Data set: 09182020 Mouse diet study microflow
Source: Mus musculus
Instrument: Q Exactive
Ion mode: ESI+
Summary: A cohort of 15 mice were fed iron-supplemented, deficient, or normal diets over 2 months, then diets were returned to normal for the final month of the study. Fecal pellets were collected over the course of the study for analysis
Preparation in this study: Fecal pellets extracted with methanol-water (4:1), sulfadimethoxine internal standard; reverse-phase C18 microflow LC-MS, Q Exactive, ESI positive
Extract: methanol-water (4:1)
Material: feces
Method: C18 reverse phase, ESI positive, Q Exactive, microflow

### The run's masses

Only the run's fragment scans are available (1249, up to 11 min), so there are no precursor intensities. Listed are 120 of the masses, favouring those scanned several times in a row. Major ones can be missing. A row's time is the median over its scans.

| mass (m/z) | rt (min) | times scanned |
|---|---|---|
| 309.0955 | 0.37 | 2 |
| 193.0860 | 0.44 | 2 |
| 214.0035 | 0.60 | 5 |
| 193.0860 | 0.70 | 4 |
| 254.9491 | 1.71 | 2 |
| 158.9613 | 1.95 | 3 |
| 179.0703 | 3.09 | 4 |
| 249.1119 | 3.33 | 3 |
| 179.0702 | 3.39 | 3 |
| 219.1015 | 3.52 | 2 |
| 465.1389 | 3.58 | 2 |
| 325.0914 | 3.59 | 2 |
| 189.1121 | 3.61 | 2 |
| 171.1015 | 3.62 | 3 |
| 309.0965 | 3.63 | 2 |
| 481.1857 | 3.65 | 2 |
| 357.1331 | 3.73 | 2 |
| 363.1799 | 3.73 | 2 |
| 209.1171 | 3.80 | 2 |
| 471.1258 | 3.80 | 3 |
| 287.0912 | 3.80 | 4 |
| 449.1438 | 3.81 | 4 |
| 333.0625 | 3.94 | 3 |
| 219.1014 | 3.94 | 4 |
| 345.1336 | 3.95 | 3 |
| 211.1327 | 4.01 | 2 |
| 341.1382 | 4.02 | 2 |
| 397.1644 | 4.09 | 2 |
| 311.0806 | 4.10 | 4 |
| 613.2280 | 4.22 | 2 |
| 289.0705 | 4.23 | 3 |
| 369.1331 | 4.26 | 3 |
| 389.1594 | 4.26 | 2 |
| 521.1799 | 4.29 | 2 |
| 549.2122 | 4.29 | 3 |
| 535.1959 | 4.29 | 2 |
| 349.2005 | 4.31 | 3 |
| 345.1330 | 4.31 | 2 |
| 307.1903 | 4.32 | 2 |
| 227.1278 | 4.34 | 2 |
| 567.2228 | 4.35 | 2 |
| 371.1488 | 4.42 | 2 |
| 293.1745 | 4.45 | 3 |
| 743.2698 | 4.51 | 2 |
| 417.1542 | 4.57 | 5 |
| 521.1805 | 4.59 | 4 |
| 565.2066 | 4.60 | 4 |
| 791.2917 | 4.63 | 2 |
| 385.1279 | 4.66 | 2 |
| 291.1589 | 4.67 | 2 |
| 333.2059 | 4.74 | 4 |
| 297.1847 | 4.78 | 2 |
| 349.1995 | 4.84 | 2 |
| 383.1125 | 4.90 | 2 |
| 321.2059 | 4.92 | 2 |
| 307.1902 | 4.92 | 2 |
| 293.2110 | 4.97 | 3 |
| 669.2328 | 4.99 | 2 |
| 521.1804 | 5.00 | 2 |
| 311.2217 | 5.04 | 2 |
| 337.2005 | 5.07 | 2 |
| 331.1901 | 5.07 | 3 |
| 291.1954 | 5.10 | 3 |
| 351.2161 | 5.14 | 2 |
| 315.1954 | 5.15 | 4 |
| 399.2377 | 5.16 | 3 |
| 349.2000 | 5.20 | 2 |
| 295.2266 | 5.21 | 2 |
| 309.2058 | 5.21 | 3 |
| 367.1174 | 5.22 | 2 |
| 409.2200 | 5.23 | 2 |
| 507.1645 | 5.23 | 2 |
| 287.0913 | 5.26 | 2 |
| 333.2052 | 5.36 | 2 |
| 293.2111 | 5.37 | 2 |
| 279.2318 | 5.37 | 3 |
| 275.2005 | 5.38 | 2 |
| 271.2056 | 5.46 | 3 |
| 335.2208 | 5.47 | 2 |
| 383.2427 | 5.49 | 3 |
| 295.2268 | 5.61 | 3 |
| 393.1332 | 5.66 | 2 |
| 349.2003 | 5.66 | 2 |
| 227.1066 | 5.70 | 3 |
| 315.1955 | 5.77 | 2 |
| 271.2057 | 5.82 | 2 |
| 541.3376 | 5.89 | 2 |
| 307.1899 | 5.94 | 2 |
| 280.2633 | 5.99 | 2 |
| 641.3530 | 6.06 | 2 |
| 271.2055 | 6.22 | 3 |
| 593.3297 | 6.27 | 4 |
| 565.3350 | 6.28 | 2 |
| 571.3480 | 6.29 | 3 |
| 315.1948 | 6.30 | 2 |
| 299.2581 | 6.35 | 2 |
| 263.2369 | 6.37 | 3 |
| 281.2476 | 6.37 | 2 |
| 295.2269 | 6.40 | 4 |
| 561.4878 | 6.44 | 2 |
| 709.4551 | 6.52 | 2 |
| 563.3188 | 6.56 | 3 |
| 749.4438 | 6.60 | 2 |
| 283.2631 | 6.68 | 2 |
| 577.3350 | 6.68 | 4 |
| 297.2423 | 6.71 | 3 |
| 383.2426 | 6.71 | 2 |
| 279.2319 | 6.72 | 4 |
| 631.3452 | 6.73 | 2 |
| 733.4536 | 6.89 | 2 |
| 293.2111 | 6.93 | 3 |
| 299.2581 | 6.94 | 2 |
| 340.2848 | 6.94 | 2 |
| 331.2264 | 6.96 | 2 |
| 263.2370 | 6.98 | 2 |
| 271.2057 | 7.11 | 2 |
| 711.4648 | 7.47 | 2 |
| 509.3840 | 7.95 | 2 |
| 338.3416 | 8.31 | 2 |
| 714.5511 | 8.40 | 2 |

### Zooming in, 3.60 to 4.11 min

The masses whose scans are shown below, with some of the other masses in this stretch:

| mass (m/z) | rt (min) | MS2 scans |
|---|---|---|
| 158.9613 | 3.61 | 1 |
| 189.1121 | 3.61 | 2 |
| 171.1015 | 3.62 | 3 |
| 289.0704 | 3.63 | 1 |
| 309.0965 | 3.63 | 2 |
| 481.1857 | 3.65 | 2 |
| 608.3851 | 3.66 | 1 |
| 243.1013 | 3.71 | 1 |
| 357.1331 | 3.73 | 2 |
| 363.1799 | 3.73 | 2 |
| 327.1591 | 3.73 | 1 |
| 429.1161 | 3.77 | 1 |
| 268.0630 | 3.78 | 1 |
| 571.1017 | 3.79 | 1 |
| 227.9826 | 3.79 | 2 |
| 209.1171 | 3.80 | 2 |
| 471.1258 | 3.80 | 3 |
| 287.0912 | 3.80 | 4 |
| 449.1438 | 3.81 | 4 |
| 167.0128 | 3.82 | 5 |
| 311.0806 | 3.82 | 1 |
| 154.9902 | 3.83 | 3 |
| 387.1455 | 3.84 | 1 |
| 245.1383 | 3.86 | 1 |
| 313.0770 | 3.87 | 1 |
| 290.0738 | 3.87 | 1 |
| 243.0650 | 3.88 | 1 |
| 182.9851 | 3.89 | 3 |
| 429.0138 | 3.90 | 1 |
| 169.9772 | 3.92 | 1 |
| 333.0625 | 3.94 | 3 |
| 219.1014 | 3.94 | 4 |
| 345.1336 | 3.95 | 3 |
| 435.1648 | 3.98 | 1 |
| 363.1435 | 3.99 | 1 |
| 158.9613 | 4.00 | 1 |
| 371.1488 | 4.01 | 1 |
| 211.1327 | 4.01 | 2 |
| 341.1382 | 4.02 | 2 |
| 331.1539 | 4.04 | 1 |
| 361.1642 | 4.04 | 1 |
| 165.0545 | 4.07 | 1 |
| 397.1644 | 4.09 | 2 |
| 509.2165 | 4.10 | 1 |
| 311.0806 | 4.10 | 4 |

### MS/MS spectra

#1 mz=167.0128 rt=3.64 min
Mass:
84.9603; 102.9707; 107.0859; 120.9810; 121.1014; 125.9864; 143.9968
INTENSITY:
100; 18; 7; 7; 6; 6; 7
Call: Reads as inorganic or metal-containing ion.

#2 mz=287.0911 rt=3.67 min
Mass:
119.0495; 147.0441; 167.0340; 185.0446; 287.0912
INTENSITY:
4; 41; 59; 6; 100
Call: Ion formula C16H15O5+; adduct and structure open.
Peaks: 119.0495: C8H7O+ | 147.0441: C9H7O2+ | 167.0340: C8H7O4+ | 185.0446: C8H9O5+ | 287.0912: C16H15O5+ precursor

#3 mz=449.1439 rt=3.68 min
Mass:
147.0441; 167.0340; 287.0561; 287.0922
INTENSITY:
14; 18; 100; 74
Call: Ion formula C22H25O10+; adduct and structure open.
Peaks: 147.0441: C9H7O2+ | 167.0340: C8H7O4+ | 287.0561: C15H11O6+ | 287.0922: C16H15O5+

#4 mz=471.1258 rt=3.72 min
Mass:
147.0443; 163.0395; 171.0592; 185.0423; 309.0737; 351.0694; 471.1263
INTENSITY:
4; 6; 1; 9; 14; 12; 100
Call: Likely formula C22H24O10 ([M+Na]+, ion C22H24NaO10+).
Peaks: 147.0443: C9H7O2+ | 163.0395: C9H7O3+ | 185.0423: C6H10NaO5+ | 309.0737: C16H14NaO5+ | 351.0694: C14H16NaO9+ | 471.1263: C22H24NaO10+ precursor
Possible structures for C22H24O10 [M+Na]+ (probability): 0.33 Sakuranin, COc1cc2c(c(OC3OC(CO)C(O)C(O)C3O)c1)C(=O)CC(c1ccc(O)cc1)O2 | 0.06 COc1cc(O)c(C(=O)C=Cc2ccc(O)cc2)c(OC2OC(CO)C(O)C(O)C2O)c1 | 0.06 COc1cc(OC2OC(CO)C(O)C(O)C2O)cc(O)c1C(=O)C=Cc1ccc(O)cc1 | 0.55 not listed

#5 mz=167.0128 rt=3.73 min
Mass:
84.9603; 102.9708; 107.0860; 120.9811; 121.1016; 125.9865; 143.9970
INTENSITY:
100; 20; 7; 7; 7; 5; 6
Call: Likely calcium adduct ion: CaC5H7N2O2+.

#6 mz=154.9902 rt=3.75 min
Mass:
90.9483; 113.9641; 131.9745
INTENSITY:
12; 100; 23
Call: Reads as inorganic or metal-containing ion.

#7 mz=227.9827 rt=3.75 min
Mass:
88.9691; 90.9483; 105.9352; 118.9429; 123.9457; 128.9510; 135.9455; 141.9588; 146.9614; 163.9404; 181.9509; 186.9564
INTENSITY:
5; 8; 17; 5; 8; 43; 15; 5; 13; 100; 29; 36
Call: Reads as inorganic or metal-containing ion.

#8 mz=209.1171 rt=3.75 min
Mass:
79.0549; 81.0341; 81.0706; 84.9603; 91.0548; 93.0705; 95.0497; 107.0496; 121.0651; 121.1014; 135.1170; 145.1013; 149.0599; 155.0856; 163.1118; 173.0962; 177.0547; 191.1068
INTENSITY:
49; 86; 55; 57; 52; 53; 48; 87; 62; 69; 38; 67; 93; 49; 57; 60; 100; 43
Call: Ion formula C12H17O3+; adduct and structure open.
Peaks: 79.0549: C6H7+ | 81.0341: C5H5O+ | 81.0706: C6H9+ | 91.0548: C7H7+ | 93.0705: C7H9+ | 95.0497: C6H7O+ | 107.0496: C7H7O+ | 121.0651: C8H9O+ | 121.1014: C9H13+ | 135.1170: C10H15+ | 145.1013: C11H13+ | 149.0599: C9H9O2+ | 155.0856: C12H11+ | 163.1118: C11H15O+ | 173.0962: C12H13O+ | 191.1068: C12H15O2+

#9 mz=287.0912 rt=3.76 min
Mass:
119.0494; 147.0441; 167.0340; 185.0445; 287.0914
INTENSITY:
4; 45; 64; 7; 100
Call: Ion formula C16H15O5+; adduct and structure open.
Peaks: 119.0494: C8H7O+ | 147.0441: C9H7O2+ | 167.0340: C8H7O4+ | 185.0445: C8H9O5+ | 287.0914: C16H15O5+ precursor

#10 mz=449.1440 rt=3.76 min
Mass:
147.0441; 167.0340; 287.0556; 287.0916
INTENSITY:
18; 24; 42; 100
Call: Appears at about the same time as scan 4, and together they fit one molecule, C22H24O10, as [M+Na]+ there and [M+H]+ here. That would make the ion C22H25O10+.
Peaks: 147.0441: C9H7O2+ | 167.0340: C8H7O4+ | 287.0556: C15H11O6+ | 287.0916: C16H15O5+

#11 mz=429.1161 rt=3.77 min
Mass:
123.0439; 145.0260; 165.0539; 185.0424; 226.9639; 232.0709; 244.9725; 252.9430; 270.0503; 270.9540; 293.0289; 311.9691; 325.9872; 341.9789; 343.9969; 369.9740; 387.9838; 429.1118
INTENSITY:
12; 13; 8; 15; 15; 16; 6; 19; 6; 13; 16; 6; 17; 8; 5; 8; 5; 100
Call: By mass alone: 123.0439 C7H7O2+.

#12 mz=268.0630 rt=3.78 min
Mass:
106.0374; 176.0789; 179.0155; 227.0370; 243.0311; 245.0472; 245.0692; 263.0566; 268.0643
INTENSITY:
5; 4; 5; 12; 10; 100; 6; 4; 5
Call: Likely iron adduct ion: FeC11H18NO3+.

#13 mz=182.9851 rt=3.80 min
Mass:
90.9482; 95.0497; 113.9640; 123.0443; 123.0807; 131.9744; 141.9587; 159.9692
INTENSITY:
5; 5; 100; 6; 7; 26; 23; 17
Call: Reads as inorganic or metal-containing ion.

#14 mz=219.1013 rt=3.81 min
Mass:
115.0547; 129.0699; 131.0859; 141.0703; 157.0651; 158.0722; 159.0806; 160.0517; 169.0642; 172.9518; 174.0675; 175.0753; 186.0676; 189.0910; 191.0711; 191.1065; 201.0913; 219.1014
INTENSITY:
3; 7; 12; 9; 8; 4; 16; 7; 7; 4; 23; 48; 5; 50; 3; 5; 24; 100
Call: Ion formula C13H15O3+; adduct and structure open.
Peaks: 115.0547: C9H7+ | 129.0699: C10H9+ | 131.0859: C10H11+ | 141.0703: C11H9+ | 157.0651: C11H9O+ | 159.0806: C11H11O+ | 160.0517: C10H8O2+• | 169.0642: C12H9O+ | 174.0675: C11H10O2+• | 175.0753: C11H11O2+ | 186.0676: C12H10O2+• | 189.0910: C12H13O2+ | 191.0711: C11H11O3+ | 191.1065: C12H15O2+ | 201.0913: C13H13O2+ | 219.1014: C13H15O3+ precursor

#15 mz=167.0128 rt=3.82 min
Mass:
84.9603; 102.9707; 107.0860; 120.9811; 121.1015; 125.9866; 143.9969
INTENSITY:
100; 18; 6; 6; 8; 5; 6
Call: Reads as inorganic or metal-containing ion.

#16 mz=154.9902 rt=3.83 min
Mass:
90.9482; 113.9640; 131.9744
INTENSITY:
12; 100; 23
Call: Reads as inorganic or metal-containing ion.

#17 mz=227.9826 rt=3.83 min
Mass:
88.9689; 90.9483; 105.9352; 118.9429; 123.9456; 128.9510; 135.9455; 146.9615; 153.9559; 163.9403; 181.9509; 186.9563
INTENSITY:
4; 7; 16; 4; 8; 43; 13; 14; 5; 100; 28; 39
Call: Reads as inorganic or metal-containing ion.

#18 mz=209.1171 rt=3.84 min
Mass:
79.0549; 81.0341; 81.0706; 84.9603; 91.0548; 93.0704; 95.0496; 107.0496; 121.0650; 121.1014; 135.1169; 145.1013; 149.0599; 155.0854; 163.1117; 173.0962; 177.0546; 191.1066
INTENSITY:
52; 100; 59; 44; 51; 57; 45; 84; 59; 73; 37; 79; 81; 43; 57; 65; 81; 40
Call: Ion formula C12H17O3+; adduct and structure open.
Peaks: 79.0549: C6H7+ | 81.0341: C5H5O+ | 81.0706: C6H9+ | 91.0548: C7H7+ | 93.0704: C7H9+ | 95.0496: C6H7O+ | 107.0496: C7H7O+ | 121.0650: C8H9O+ | 121.1014: C9H13+ | 135.1169: C10H15+ | 145.1013: C11H13+ | 149.0599: C9H9O2+ | 155.0854: C12H11+ | 163.1117: C11H15O+ | 173.0962: C12H13O+ | 191.1066: C12H15O2+

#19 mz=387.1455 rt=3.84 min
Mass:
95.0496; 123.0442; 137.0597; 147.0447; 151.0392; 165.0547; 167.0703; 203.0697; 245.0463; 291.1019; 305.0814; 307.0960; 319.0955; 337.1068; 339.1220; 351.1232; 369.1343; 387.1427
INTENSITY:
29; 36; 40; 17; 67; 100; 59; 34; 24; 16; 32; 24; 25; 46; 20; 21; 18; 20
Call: Likely calcium adduct ion: CaC18H28O5Na+.

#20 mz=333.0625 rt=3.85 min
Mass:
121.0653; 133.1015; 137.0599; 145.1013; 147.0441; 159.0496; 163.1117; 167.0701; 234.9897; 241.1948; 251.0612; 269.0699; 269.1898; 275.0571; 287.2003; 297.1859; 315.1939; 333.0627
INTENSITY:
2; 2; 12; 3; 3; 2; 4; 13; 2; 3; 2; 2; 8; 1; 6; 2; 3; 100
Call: Likely Sulfadimethoxine, COc1cc(NS(=O)(=O)c2ccc(N)cc2)nc(OC)n1 (C12H14N4O4S, [M+Na]+). This ion alone may not settle the call.
Peaks: 121.0653: C8H9O+ | 133.1015: C10H13+ | 137.0599: C8H9O2+ | 147.0441: C9H7O2+ | 163.1117: C9H13N3+• | 167.0701: C9H11O3+ | 234.9897: C6H4N4NaO3S+ | 275.0571: C10H12N4NaO2S+ | 333.0627: C12H14N4NaO4S+ precursor

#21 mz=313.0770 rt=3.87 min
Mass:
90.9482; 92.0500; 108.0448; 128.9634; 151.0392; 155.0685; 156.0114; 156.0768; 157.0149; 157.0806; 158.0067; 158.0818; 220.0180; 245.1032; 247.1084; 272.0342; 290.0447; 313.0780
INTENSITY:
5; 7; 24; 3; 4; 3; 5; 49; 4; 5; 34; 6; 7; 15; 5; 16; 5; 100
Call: By mass alone: 158.0818 C7H12NO3+, 156.0768 C6H10N3O2+, 108.0448 C6H6NO+, 92.0500 C6H6N+.

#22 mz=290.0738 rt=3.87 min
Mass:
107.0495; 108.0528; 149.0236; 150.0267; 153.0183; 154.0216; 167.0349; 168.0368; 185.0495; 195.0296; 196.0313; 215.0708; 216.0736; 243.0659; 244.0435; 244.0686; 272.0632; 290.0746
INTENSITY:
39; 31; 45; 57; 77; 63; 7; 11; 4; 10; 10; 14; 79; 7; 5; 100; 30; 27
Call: Neutral losses: H2O to 272.0632, CH2O2 to 244.0686, C2H2O3 to 216.0736. By mass alone: 153.0183 C7H5O4+, 107.0495 C7H7O+.

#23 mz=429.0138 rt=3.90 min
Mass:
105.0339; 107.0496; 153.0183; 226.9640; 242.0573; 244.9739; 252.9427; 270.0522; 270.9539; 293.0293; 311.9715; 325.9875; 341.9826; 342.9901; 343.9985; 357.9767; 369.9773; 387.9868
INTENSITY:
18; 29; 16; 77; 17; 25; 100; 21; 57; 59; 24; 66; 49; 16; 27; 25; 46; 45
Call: By mass alone: 153.0183 C7H5O4+, 107.0496 C7H7O+.

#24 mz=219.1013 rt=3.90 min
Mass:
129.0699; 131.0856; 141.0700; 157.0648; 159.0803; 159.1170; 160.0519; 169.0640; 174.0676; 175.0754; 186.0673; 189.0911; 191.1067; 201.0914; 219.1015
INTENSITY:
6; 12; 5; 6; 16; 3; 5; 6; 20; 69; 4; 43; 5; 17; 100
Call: Ion formula C13H15O3+; adduct and structure open.
Peaks: 129.0699: C10H9+ | 131.0856: C10H11+ | 141.0700: C11H9+ | 157.0648: C11H9O+ | 159.0803: C11H11O+ | 174.0676: C11H10O2+• | 175.0754: C11H11O2+ | 189.0911: C12H13O2+ | 191.1067: C12H15O2+ | 201.0914: C13H13O2+ | 219.1015: C13H15O3+ precursor

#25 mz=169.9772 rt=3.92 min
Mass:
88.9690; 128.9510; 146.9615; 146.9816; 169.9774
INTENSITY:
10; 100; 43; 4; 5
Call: Reads as inorganic or metal-containing ion.

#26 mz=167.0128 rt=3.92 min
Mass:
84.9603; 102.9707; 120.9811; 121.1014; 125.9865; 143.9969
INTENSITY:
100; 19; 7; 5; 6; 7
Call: Reads as inorganic or metal-containing ion.

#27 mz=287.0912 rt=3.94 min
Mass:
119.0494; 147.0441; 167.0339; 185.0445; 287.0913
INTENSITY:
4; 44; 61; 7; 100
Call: Ion formula C16H15O5+; adduct and structure open. Class: Flavonoids.
Peaks: 119.0494: C8H7O+ | 147.0441: C9H7O2+ | 167.0339: C8H7O4+ | 185.0445: C8H9O5+ | 287.0913: C16H15O5+ precursor

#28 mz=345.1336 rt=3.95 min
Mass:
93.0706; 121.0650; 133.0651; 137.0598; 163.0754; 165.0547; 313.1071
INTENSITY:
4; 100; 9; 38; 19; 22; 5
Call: Ion formula C19H21O6+; adduct and structure open.
Peaks: 93.0706: C7H9+ | 121.0650: C8H9O+ | 133.0651: C9H9O+ | 137.0598: C8H9O2+ | 163.0754: C10H11O2+ | 165.0547: C9H9O3+ | 313.1071: C18H17O5+

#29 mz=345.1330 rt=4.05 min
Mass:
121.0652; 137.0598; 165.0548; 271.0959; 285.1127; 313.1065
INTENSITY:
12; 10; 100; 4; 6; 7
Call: Level 3: related to the [M+H]+ ion of 1-(2,6-dimethoxyphenyl)-3-(4-hydroxyphenyl)propan-1-one, COc1cccc(OC)c1C(=O)CCc1ccc(O)cc1, with +C2H2O2 (+58.0055 Da). Ion C19H21O6+, neutral C19H20O6. The scaffold is a hypothesis.
Peaks: 121.0652: C8H9O+ | 137.0598: C8H9O2+ | 165.0548: C9H9O3+

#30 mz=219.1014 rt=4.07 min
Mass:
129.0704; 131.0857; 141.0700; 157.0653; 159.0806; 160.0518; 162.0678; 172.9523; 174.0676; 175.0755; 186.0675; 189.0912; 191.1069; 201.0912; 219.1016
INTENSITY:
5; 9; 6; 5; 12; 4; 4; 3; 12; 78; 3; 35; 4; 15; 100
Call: Ion formula C13H15O3+; adduct and structure open.
Peaks: 129.0704: C10H9+ | 131.0857: C10H11+ | 141.0700: C11H9+ | 157.0653: C11H9O+ | 159.0806: C11H11O+ | 174.0676: C11H10O2+• | 175.0755: C11H11O2+ | 189.0912: C12H13O2+ | 191.1069: C12H15O2+ | 201.0912: C13H13O2+ | 219.1016: C13H15O3+ precursor

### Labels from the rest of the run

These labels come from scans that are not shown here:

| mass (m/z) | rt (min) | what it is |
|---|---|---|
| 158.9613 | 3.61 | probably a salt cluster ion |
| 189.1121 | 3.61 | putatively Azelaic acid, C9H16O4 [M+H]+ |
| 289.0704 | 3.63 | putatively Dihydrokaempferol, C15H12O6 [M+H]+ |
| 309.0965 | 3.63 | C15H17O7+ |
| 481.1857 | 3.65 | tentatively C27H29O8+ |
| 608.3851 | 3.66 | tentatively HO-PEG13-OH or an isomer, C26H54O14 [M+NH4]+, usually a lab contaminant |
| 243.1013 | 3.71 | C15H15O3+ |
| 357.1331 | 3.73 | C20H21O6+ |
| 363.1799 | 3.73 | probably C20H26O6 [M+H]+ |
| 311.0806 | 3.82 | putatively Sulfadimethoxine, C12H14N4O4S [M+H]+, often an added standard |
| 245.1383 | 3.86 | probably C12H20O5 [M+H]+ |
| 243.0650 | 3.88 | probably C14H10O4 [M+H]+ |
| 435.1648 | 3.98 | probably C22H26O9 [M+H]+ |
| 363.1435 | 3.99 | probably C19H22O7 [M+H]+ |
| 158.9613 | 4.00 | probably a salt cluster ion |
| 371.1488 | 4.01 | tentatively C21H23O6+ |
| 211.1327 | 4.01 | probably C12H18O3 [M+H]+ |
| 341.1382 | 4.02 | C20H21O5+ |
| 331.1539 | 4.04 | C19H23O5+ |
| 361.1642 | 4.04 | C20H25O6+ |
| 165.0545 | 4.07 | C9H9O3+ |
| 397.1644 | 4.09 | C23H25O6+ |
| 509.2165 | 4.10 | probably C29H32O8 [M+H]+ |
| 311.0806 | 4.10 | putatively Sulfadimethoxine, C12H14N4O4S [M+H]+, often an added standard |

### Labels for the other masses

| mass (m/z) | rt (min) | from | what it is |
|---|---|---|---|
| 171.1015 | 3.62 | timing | probably [M+H-H2O]+ of the molecule that gives 189.1121 (putatively Azelaic acid) |
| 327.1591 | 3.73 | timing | probably [M+H-2H2O]+ of the molecule that gives 363.1799 (C20H26O6) |
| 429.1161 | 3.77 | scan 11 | unknown |
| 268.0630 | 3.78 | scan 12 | probably an iron adduct ion |
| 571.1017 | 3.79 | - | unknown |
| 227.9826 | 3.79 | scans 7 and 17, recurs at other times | probably an inorganic or metal-containing ion (perhaps background, or a peak's tail) |
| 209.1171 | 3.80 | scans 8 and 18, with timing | probably [M+H-2H2O]+ of the molecule that gives 245.1383 (C12H20O5) |
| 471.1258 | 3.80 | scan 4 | probably C22H24O10 [M+Na]+ |
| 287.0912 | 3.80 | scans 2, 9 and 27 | C16H15O5+ |
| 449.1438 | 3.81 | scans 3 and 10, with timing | probably [M+H]+ of the molecule that gives 471.1258 (C22H24O10) |
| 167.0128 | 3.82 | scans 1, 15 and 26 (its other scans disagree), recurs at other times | probably an inorganic or metal-containing ion (perhaps background, or a peak's tail) |
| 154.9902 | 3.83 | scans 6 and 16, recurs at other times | probably an inorganic or metal-containing ion (perhaps background, or a peak's tail) |
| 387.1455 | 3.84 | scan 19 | probably a calcium adduct ion |
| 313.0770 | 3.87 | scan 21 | unknown |
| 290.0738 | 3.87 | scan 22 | unknown |
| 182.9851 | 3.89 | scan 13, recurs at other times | probably an inorganic or metal-containing ion (perhaps background, or a peak's tail) |
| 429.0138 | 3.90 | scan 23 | unknown |
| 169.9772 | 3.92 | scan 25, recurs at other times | probably an inorganic or metal-containing ion (perhaps background, or a peak's tail) |
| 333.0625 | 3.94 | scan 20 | likely Sulfadimethoxine, C12H14N4O4S [M+Na]+, often an added standard |
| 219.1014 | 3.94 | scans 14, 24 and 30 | C13H15O3+ |
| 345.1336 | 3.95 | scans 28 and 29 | probably C19H20O6 [M+H]+ |

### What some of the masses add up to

- At 3.61 min, 2 masses probably come from one molecule, putatively Azelaic acid (C9H16O4): 189.1121 [M+H]+ and 171.1015 [M+H-H2O]+.
- At 3.73 min, 2 masses probably come from one molecule, C20H26O6: 363.1799 [M+H]+ and 327.1591 [M+H-2H2O]+.
- At 3.80 min, 2 masses probably come from one molecule, C22H24O10: 471.1258 [M+Na]+ and 449.1438 [M+H]+.
- At 3.86 min, 2 masses probably come from one molecule, C12H20O5: 245.1383 [M+H]+ and 209.1171 [M+H-2H2O]+.